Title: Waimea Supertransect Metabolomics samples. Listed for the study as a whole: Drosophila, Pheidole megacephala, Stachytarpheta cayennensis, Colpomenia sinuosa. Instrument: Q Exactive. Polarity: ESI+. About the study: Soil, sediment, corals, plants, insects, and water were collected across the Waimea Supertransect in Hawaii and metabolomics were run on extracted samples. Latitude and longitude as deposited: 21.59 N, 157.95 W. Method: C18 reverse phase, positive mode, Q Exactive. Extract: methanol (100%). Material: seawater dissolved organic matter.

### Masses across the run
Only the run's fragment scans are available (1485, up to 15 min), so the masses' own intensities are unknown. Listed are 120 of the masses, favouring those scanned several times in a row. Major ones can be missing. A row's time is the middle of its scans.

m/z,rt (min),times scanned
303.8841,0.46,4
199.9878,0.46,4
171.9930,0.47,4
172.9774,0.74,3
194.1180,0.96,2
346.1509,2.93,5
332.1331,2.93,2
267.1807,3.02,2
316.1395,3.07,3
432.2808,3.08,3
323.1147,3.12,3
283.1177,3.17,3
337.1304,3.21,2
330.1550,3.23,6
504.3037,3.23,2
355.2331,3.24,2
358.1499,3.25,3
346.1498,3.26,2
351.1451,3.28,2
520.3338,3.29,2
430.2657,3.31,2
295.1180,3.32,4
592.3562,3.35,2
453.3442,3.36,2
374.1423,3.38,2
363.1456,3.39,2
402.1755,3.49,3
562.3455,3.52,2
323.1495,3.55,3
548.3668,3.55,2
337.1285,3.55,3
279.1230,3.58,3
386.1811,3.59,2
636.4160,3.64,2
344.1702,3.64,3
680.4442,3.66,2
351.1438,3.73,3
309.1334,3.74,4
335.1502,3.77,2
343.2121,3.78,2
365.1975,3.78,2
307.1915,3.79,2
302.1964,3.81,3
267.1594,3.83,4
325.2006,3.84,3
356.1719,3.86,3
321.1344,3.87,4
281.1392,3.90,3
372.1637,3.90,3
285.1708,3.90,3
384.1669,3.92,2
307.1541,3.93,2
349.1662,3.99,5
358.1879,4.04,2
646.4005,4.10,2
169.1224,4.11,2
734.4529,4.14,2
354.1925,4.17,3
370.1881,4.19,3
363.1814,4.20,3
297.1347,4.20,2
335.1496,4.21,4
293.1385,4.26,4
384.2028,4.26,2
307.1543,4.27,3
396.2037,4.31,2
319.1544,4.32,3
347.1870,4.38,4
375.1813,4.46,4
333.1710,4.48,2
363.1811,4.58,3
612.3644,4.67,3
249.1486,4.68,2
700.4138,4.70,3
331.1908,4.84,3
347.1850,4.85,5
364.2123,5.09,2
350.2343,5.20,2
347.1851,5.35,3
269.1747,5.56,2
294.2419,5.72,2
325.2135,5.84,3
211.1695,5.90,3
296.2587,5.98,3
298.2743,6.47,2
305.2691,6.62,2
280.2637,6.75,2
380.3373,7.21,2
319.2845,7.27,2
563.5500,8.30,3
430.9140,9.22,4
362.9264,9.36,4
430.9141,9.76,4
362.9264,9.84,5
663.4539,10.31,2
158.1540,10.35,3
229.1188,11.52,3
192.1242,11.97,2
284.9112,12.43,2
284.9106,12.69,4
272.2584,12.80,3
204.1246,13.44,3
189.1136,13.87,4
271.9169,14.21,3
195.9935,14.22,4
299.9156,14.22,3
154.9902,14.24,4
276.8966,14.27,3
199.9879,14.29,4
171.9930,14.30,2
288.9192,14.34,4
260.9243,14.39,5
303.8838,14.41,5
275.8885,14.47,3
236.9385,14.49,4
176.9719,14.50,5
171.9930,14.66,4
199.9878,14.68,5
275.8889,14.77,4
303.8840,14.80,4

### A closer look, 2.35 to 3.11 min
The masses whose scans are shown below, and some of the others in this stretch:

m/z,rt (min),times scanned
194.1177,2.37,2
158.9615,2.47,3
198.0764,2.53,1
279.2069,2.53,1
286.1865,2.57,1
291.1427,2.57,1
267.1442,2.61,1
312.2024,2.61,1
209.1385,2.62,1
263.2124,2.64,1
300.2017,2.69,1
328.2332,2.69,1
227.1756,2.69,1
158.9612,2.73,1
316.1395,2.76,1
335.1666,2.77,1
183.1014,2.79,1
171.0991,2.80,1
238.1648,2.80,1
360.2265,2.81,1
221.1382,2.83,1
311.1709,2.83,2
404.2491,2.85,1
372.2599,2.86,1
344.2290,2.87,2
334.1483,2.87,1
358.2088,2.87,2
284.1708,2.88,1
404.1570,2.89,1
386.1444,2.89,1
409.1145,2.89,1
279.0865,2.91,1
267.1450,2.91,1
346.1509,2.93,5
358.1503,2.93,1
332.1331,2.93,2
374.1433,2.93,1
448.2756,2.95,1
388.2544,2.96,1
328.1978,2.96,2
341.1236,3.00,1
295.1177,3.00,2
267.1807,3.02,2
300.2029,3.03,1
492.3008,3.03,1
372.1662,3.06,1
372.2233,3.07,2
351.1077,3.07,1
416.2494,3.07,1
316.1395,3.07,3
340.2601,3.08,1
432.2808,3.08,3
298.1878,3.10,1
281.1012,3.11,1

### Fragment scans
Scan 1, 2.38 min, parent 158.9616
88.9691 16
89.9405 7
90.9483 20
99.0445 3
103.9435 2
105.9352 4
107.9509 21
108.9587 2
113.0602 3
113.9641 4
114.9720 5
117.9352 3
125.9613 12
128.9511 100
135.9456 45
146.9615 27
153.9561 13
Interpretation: Reads as salt cluster ion. (p = 0.80)

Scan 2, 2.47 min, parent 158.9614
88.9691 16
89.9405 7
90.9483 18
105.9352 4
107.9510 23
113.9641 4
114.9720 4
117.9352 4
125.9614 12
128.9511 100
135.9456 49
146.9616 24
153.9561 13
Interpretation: Reads as salt cluster ion. (p = 0.80)

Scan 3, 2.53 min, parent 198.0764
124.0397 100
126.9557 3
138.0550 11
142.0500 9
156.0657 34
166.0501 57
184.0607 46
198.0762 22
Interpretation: Ion formula C9H12NO4+; adduct and structure open. (p = 1.00).
Fragment ions:
  m/z 124.0397 C6H6NO2+ loss of C3H6O2
  m/z 138.0550 C7H8NO2+ loss of C2H4O2
  m/z 142.0500 C6H8NO3+ loss of C3H4O
  m/z 156.0657 C7H10NO3+ loss of C2H2O
  m/z 166.0501 C8H8NO3+ loss of CH4O
  m/z 184.0607 C8H10NO4+ loss of CH2
  m/z 198.0762 C9H12NO4+ (precursor)

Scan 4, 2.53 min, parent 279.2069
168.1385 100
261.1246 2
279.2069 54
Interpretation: [M+H]+ of C16H26N2O2; best candidate, uncertain: Lycocernuine, CC1CC2CC3CCCC(=O)N3C3CCC(O)C(C1)N23. (p = 0.65).
Candidates for C16H26N2O2 [M+H]+, with the chance of each:
  Lycocernuine, CC1CC2CC3CCCC(=O)N3C3CCC(O)C(C1)N23: 0.65
  O=C1CCCC2CC3CC(CO)CC4CCCC(N12)N43 (in silico): 0.04
  not listed: 0.31
Fragment ions:
  m/z 168.1385 C10H18NO+
  m/z 279.2069 C16H27N2O2+ (precursor)

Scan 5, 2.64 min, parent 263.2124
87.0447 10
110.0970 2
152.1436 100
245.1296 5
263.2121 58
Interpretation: Tentative composition C16H27N2O+. (p = 0.63).
Fragment ions:
  m/z 152.1436 C10H18N+
  m/z 263.2121 C16H27N2O+ (precursor)

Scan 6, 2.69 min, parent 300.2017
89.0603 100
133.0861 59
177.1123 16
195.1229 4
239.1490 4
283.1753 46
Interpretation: [M+NH4]+ of C12H26O7: Hexaethylene glycol, OCCOCCOCCOCCOCCOCCO. (p = 0.95). Likely class: Organooxygen compounds.
Candidates for C12H26O7 [M+NH4]+, with the chance of each:
  Hexaethylene glycol, OCCOCCOCCOCCOCCOCCO: 0.95
  not listed: 0.05
Fragment ions:
  m/z 89.0603 C4H9O2+ from *CCOCCO
  m/z 133.0861 C6H13O3+ from *CCOCCOCCO
  m/z 283.1753 C12H27O7+ loss of NH3

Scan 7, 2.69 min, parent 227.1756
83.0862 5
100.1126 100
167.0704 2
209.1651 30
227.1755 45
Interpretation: Ion formula C12H23N2O2+; adduct and structure open. (p = 1.00).
Fragment ions:
  m/z 83.0862 C6H11+
  m/z 100.1126 C6H14N+
  m/z 209.1651 C12H21N2O+ loss of H2O
  m/z 227.1755 C12H23N2O2+ (precursor)

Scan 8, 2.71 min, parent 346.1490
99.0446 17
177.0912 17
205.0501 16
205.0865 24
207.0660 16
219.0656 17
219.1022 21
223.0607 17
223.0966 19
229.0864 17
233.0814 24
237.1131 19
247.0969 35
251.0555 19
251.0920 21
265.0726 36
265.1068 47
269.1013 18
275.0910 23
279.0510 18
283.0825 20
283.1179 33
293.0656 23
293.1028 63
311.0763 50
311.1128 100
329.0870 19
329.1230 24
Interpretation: C15H24NO8+; most likely C15H20O8 as [M+NH4]+. No structure assigned. (p = 0.95).
Fragment ions:
  m/z 99.0446 C5H7O2+
  m/z 177.0912 C11H13O2+
  m/z 205.0865 C12H13O3+
  m/z 219.0656 C12H11O4+
  m/z 219.1022 C13H15O3+
  m/z 223.0966 C12H15O4+
  m/z 229.0864 C14H13O3+
  m/z 233.0814 C13H13O4+
  m/z 237.1131 C13H17O4+
  m/z 247.0969 C14H15O4+
  m/z 251.0555 C12H11O6+
  m/z 251.0920 C13H15O5+
  m/z 265.0726 C13H13O6+
  m/z 283.0825 C13H15O7+
  m/z 283.1179 C14H19O6+ loss of CH5NO2
  m/z 293.1028 C15H17O6+ loss of 2 H2O + NH3
  m/z 311.1128 C15H19O7+ loss of H2O + NH3

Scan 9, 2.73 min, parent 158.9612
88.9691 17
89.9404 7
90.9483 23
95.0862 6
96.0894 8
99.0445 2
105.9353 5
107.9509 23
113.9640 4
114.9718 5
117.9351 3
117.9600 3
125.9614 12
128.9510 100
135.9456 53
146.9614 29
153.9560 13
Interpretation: Reads as inorganic or metal-containing ion. (p = 0.80)

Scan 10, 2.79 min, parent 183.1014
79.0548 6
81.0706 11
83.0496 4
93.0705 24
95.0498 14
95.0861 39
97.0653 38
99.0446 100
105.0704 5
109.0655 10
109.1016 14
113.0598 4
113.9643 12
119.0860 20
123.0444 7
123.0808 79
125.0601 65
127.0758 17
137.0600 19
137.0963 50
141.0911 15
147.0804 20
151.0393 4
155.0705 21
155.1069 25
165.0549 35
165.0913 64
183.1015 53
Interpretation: Ion formula C10H15O3+; adduct and structure open. (p = 1.00).
Fragment ions:
  m/z 79.0548 C6H7+
  m/z 81.0706 C6H9+
  m/z 83.0496 C5H7O+
  m/z 93.0705 C7H9+ loss of C3H6O3
  m/z 95.0498 C6H7O+ loss of C4H8O2
  m/z 95.0861 C7H11+ loss of C3H4O3
  m/z 97.0653 C6H9O+ loss of C4H6O2
  m/z 99.0446 C5H7O2+ loss of C5H8O
  m/z 105.0704 C8H9+ loss of C2H6O3
  m/z 109.0655 C7H9O+ loss of C3H6O2
  m/z 109.1016 C8H13+ loss of C2H2O3
  m/z 113.0598 C6H9O2+ loss of C4H6O
  m/z 119.0860 C9H11+ loss of CH2O2 + H2O
  m/z 123.0444 C7H7O2+ loss of C3H8O
  m/z 123.0808 C8H11O+ loss of C2H4O2
  m/z 125.0601 C7H9O2+ loss of C3H6O
  m/z 127.0758 C7H11O2+ loss of C3H4O
  m/z 137.0600 C8H9O2+ loss of C2H6O
  m/z 137.0963 C9H13O+ loss of CH2O2
  m/z 141.0911 C8H13O2+ loss of C2H2O
  m/z 147.0804 C10H11O+ loss of 2 H2O
  m/z 155.0705 C8H11O3+ loss of C2H4
  m/z 155.1069 C9H15O2+ loss of CO
  m/z 165.0913 C10H13O2+ loss of H2O
  m/z 183.1015 C10H15O3+ (precursor)

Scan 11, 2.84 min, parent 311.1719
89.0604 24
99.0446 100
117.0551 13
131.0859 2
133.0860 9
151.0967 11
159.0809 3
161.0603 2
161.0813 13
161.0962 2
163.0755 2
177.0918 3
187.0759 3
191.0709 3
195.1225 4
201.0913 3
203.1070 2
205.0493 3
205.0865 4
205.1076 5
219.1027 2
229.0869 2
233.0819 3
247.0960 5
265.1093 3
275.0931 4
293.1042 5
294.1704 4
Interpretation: Tentative composition C13H27O8+. A better scan would help confirm this. (p = 0.55).
Candidates for C13H26O8 [M+H]+, with the chance of each:
  O=C(O)CCOCCOCCOCCOCCOCCO: 0.08
  O=C(CCOCCOCCOCCOCCO)OCCO (in silico): 0.04
  not listed: 0.88
Fragment ions:
  m/z 89.0604 C4H9O2+
  m/z 99.0446 C5H7O2+
  m/z 117.0551 C5H9O3+
  m/z 133.0860 C6H13O3+
  m/z 151.0967 C6H15O4+
  m/z 161.0813 C7H13O4+
  m/z 205.1076 C9H17O5+

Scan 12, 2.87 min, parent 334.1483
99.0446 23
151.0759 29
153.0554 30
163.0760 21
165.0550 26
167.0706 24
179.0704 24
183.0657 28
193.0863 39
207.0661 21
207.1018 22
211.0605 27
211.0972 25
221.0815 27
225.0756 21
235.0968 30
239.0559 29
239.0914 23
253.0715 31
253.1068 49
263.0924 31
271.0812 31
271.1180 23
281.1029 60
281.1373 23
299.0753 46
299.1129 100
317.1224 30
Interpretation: Tentative composition C14H24NO8+. Another ion of the same compound would help confirm this. (p = 0.82).
Fragment ions:
  m/z 99.0446 C5H7O2+
  m/z 151.0759 C9H11O2+
  m/z 153.0554 C8H9O3+
  m/z 163.0760 C10H11O2+
  m/z 165.0550 C9H9O3+
  m/z 167.0706 C9H11O3+
  m/z 179.0704 C10H11O3+
  m/z 183.0657 C9H11O4+
  m/z 193.0863 C11H13O3+
  m/z 207.0661 C11H11O4+
  m/z 207.1018 C12H15O3+
  m/z 211.0972 C11H15O4+
  m/z 221.0815 C12H13O4+
  m/z 235.0968 C13H15O4+
  m/z 239.0559 C11H11O6+
  m/z 239.0914 C12H15O5+
  m/z 253.0715 C12H13O6+
  m/z 263.0924 C14H15O5+
  m/z 271.0812 C12H15O7+
  m/z 271.1180 C13H19O6+ loss of CH5NO2
  m/z 281.1029 C14H17O6+ loss of 2 H2O + NH3
  m/z 299.1129 C14H19O7+ loss of H2O + NH3

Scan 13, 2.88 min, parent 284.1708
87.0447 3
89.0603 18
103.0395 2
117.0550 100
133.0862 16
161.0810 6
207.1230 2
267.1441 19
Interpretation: [M+NH4]+ of C11H22O7; best candidate, uncertain: COC(=O)COCCOCCOCCOCCO. (p = 0.69).
Candidates for C11H22O7 [M+NH4]+, with the chance of each:
  COC(=O)COCCOCCOCCOCCO: 0.69
  not listed: 0.31
Fragment ions:
  m/z 89.0603 C4H9O2+
  m/z 117.0550 C5H9O3+
  m/z 133.0862 C6H13O3+
  m/z 267.1441 C11H23O7+ loss of NH3

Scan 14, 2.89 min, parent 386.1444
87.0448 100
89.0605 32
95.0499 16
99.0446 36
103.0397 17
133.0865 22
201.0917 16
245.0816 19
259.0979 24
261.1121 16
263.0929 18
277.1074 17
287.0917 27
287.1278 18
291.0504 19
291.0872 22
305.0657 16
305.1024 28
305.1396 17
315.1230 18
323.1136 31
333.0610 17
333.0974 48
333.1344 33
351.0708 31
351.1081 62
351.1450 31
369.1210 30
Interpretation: C17H24NO9+; most likely C17H20O9 as [M+NH4]+. No structure assigned. (p = 0.89).
Fragment ions:
  m/z 87.0448 C4H7O2+
  m/z 89.0605 C4H9O2+
  m/z 95.0499 C6H7O+
  m/z 99.0446 C5H7O2+
  m/z 103.0397 C4H7O3+
  m/z 133.0865 C6H13O3+
  m/z 201.0917 C13H13O2+
  m/z 245.0816 C14H13O4+
  m/z 259.0979 C15H15O4+
  m/z 261.1121 C15H17O4+
  m/z 263.0929 C14H15O5+
  m/z 277.1074 C15H17O5+
  m/z 287.0917 C16H15O5+
  m/z 291.0504 C14H11O7+
  m/z 291.0872 C15H15O6+
  m/z 305.0657 C15H13O7+
  m/z 305.1024 C16H17O6+
  m/z 323.1136 C16H19O7+ loss of CH5NO2
  m/z 333.0974 C17H17O7+ loss of 2 H2O + NH3
  m/z 351.1081 C17H19O8+ loss of H2O + NH3
  m/z 369.1210 C17H21O9+ loss of NH3

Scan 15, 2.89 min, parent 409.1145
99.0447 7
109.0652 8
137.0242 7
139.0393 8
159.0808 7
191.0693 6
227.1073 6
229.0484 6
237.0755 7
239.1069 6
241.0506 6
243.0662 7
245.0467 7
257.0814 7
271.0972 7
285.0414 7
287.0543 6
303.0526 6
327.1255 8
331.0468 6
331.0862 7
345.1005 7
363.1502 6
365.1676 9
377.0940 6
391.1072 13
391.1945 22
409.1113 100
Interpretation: Neutral losses: CH2O2 + H2O to 345.1005. Small ions: 109.0652 C7H9O+, 99.0447 C5H7O2+. Formula: undetermined. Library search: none.

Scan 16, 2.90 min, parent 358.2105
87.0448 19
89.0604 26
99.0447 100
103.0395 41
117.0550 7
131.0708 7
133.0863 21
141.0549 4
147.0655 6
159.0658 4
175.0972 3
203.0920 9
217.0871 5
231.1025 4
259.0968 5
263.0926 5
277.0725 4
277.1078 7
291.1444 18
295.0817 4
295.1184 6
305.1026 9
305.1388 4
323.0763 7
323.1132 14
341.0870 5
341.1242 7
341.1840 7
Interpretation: Small ions: 131.0708 C6H11O3+, 117.0550 C5H9O3+, 103.0395 C4H7O3+, 99.0447 C5H7O2+, 89.0604 C4H9O2+, 87.0448 C4H7O2+. Possible markers: 89.0604 (polyethylene glycol unit). Formula: undetermined. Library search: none.

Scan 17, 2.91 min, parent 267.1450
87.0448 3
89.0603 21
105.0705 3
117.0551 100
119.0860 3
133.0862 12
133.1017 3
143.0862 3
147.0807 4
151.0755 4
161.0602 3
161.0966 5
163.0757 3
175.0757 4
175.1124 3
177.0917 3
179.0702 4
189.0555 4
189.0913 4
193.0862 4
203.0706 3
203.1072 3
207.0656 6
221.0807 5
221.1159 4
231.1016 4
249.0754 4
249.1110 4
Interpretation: Appears at about the same time as scan 13, and together they fit one molecule, C11H22O7, as [M+NH4]+ there and [M+H]+ here. The ion is then C11H23O7+.
Candidates for C11H22O7 [M+H]+, with the chance of each:
  COC(=O)COCCOCCOCCOCCO: 0.06
  CC(O)C(=O)OCCOCCOCCOCCO (in silico): 0.04
  not listed: 0.90
Fragment ions:
  m/z 89.0603 C4H9O2+
  m/z 117.0551 C5H9O3+
  m/z 133.0862 C6H13O3+
  m/z 151.0755 C9H11O2+
  m/z 179.0702 C10H11O3+

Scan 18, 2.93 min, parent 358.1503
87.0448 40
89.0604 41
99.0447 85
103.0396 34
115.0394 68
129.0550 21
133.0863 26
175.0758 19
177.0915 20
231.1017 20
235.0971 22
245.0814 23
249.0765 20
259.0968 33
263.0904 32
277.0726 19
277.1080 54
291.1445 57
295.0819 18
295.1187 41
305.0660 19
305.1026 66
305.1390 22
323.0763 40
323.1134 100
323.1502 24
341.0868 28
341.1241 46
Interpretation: Reads as metal adduct ion. (p = 0.61)

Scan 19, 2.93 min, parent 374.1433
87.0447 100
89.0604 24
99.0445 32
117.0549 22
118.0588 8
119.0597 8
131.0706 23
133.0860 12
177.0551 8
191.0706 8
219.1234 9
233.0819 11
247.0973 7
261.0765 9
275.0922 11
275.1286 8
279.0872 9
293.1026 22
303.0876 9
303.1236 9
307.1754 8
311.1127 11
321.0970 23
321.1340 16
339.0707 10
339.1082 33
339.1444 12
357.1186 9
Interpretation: C16H24NO9+; most likely C16H20O9 as [M+NH4]+. No structure assigned. (p = 0.94).
Fragment ions:
  m/z 87.0447 C4H7O2+
  m/z 89.0604 C4H9O2+
  m/z 99.0445 C5H7O2+
  m/z 117.0549 C5H9O3+
  m/z 131.0706 C6H11O3+
  m/z 133.0860 C6H13O3+
  m/z 177.0551 C10H9O3+
  m/z 191.0706 C11H11O3+
  m/z 219.1234 C10H19O5+
  m/z 233.0819 C13H13O4+
  m/z 247.0973 C14H15O4+
  m/z 261.0765 C14H13O5+
  m/z 275.0922 C15H15O5+
  m/z 279.0872 C14H15O6+
  m/z 293.1026 C15H17O6+
  m/z 303.0876 C16H15O6+
  m/z 311.1127 C15H19O7+ loss of CH5NO2
  m/z 321.0970 C16H17O7+ loss of 2 H2O + NH3
  m/z 339.1082 C16H19O8+ loss of H2O + NH3
  m/z 357.1186 C16H21O9+ loss of NH3

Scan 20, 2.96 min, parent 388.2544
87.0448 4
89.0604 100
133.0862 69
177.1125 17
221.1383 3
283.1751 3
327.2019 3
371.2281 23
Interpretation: [M+NH4]+ of C16H34O9: Octaethylene glycol, OCCOCCOCCOCCOCCOCCOCCOCCO. (p = 0.91).
Candidates for C16H34O9 [M+NH4]+, with the chance of each:
  Octaethylene glycol, OCCOCCOCCOCCOCCOCCOCCOCCO: 0.91
  not listed: 0.09
Fragment ions:
  m/z 87.0448 C4H7O2+
  m/z 89.0604 C4H9O2+ from *CCOCCO
  m/z 133.0862 C6H13O3+ from *CCOCCOCCO
  m/z 177.1125 C8H17O4+ from *CCOCCOCCOCCO
  m/z 371.2281 C16H35O9+ loss of NH3

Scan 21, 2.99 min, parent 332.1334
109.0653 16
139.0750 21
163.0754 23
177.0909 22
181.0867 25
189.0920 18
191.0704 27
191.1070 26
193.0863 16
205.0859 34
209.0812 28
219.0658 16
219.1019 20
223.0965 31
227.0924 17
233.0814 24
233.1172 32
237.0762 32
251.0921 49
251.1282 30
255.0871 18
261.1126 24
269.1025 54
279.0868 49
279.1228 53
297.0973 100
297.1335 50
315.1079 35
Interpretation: C14H22NO8+; most likely C14H18O8 as [M+NH4]+. No structure assigned. (p = 0.90).
Fragment ions:
  m/z 109.0653 C7H9O+
  m/z 139.0750 C8H11O2+
  m/z 163.0754 C10H11O2+
  m/z 177.0909 C11H13O2+
  m/z 181.0867 C10H13O3+
  m/z 189.0920 C12H13O2+
  m/z 191.0704 C11H11O3+
  m/z 191.1070 C12H15O2+
  m/z 193.0863 C11H13O3+
  m/z 205.0859 C12H13O3+
  m/z 209.0812 C11H13O4+
  m/z 219.0658 C12H11O4+
  m/z 219.1019 C13H15O3+
  m/z 223.0965 C12H15O4+
  m/z 227.0924 C11H15O5+
  m/z 233.0814 C13H13O4+
  m/z 237.0762 C12H13O5+
  m/z 251.0921 C13H15O5+
  m/z 255.0871 C12H15O6+ loss of C2H7NO2
  m/z 269.1025 C13H17O6+ loss of CH5NO2
  m/z 279.0868 C14H15O6+ loss of 2 H2O + NH3
  m/z 297.0973 C14H17O7+ loss of H2O + NH3
  m/z 315.1079 C14H19O8+ loss of NH3

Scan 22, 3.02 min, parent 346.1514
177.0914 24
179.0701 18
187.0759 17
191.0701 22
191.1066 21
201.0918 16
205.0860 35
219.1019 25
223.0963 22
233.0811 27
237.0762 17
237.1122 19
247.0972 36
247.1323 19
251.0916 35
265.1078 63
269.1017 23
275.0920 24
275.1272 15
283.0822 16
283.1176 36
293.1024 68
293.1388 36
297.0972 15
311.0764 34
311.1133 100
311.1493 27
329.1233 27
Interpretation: C15H24NO8+; most likely C15H20O8 as [M+NH4]+. No structure assigned. (p = 0.96).
Fragment ions:
  m/z 177.0914 C11H13O2+
  m/z 187.0759 C12H11O2+
  m/z 191.1066 C12H15O2+
  m/z 201.0918 C13H13O2+
  m/z 205.0860 C12H13O3+
  m/z 219.1019 C13H15O3+
  m/z 233.0811 C13H13O4+
  m/z 237.0762 C12H13O5+
  m/z 237.1122 C13H17O4+
  m/z 247.0972 C14H15O4+
  m/z 251.0916 C13H15O5+
  m/z 265.1078 C14H17O5+
  m/z 275.0920 C15H15O5+
  m/z 283.0822 C13H15O7+
  m/z 283.1176 C14H19O6+ loss of CH5NO2
  m/z 293.1024 C15H17O6+ loss of 2 H2O + NH3
  m/z 297.0972 C14H17O7+
  m/z 311.1133 C15H19O7+ loss of H2O + NH3
  m/z 329.1233 C15H21O8+ loss of NH3

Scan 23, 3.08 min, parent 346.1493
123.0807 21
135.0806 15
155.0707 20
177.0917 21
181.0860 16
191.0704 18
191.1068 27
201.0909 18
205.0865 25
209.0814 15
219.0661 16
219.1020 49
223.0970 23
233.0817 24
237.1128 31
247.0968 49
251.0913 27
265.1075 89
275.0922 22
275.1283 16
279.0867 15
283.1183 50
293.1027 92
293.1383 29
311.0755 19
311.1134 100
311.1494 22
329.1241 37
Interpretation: C15H24NO8+; most likely C15H20O8 as [M+NH4]+. No structure assigned. (p = 0.96).
Fragment ions:
  m/z 123.0807 C8H11O+
  m/z 135.0806 C9H11O+
  m/z 155.0707 C8H11O3+
  m/z 177.0917 C11H13O2+
  m/z 181.0860 C10H13O3+
  m/z 191.1068 C12H15O2+
  m/z 205.0865 C12H13O3+
  m/z 209.0814 C11H13O4+
  m/z 219.0661 C12H11O4+
  m/z 219.1020 C13H15O3+
  m/z 223.0970 C12H15O4+
  m/z 233.0817 C13H13O4+
  m/z 237.1128 C13H17O4+
  m/z 247.0968 C14H15O4+
  m/z 251.0913 C13H15O5+
  m/z 265.1075 C14H17O5+
  m/z 275.0922 C15H15O5+
  m/z 279.0867 C14H15O6+
  m/z 283.1183 C14H19O6+ loss of CH5NO2
  m/z 293.1027 C15H17O6+ loss of 2 H2O + NH3
  m/z 311.1134 C15H19O7+ loss of H2O + NH3
  m/z 329.1241 C15H21O8+ loss of NH3

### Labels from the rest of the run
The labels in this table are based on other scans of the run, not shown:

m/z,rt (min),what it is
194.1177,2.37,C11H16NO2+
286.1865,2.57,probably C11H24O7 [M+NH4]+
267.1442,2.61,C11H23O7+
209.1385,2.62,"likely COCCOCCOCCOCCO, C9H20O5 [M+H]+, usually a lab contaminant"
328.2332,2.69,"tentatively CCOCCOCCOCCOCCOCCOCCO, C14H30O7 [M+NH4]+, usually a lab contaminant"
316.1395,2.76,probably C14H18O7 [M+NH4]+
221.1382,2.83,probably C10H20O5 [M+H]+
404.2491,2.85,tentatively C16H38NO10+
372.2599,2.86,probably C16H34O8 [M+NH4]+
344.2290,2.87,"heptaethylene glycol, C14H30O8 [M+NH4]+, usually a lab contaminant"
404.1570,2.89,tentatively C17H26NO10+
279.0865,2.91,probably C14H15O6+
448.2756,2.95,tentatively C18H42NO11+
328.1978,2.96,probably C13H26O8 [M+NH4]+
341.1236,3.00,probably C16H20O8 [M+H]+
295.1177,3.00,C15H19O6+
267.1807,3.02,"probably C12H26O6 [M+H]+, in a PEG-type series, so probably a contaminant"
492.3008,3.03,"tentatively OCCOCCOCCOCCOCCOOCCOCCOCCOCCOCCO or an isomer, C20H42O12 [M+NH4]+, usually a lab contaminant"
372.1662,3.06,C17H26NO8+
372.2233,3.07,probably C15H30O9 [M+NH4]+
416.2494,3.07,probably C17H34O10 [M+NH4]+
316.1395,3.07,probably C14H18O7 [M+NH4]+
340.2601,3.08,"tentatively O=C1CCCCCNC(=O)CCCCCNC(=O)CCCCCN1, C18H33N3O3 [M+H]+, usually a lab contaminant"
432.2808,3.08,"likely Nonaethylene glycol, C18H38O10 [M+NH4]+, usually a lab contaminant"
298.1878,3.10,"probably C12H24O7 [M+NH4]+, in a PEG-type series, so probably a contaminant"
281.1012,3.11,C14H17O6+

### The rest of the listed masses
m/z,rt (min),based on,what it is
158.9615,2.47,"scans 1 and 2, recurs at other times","probably a salt cluster ion (perhaps background, or a peak's tail)"
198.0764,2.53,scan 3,C9H12NO4+
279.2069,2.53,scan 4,"tentatively Lycocernuine, C16H26N2O2 [M+H]+"
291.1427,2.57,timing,probably [M+Na]+ of the molecule that gives 286.1865 (C11H24O7)
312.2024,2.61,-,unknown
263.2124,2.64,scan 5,tentatively C16H27N2O+
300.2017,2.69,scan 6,"Hexaethylene glycol, C12H26O7 [M+NH4]+, usually a lab contaminant"
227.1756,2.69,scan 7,C12H23N2O2+
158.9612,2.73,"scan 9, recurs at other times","probably an inorganic or metal-containing ion (perhaps background, or a peak's tail)"
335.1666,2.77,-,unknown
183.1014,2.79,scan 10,C10H15O3+
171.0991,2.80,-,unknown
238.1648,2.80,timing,probably [M+NH4]+ of the molecule that gives 221.1382 (C10H20O5)
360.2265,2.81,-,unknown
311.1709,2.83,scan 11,tentatively C13H27O8+
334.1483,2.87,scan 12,tentatively C14H24NO8+
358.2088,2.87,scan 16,unknown
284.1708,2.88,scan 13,"tentatively COC(=O)COCCOCCOCCOCCO, C11H22O7 [M+NH4]+, usually a lab contaminant"
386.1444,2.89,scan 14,probably C17H20O9 [M+NH4]+
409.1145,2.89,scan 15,unknown
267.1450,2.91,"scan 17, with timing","probably [M+H]+ of the molecule that gives 284.1708 (tentatively COC(=O)COCCOCCOCCOCCO), usually a lab contaminant"
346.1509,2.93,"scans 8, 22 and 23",probably C15H20O8 [M+NH4]+
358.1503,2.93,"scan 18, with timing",probably [M+NH4]+ of the molecule that gives 341.1236 (C16H20O8)
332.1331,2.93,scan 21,probably C14H18O8 [M+NH4]+
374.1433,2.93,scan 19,probably C16H20O9 [M+NH4]+
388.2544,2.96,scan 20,"Octaethylene glycol, C16H34O9 [M+NH4]+, usually a lab contaminant"
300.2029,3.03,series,"probably a PEG-type polymer or detergent, in a series 44.026 Da apart in neutral mass"
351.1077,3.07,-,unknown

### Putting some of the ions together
- At 2.57 min, 2 masses probably come from one molecule, C11H24O7: 286.1865 [M+NH4]+ and 291.1427 [M+Na]+.
- At 2.83 min, 2 masses probably come from one molecule, C10H20O5: 221.1382 [M+H]+ and 238.1648 [M+NH4]+.
- At 2.88 min, 2 masses probably come from one molecule, tentatively COC(=O)COCCOCCOCCOCCO (C11H22O7), usually a lab contaminant: 284.1708 [M+NH4]+ and 267.1450 [M+H]+.
- At 3.00 min, 2 masses probably come from one molecule, C16H20O8: 341.1236 [M+H]+ and 358.1503 [M+NH4]+.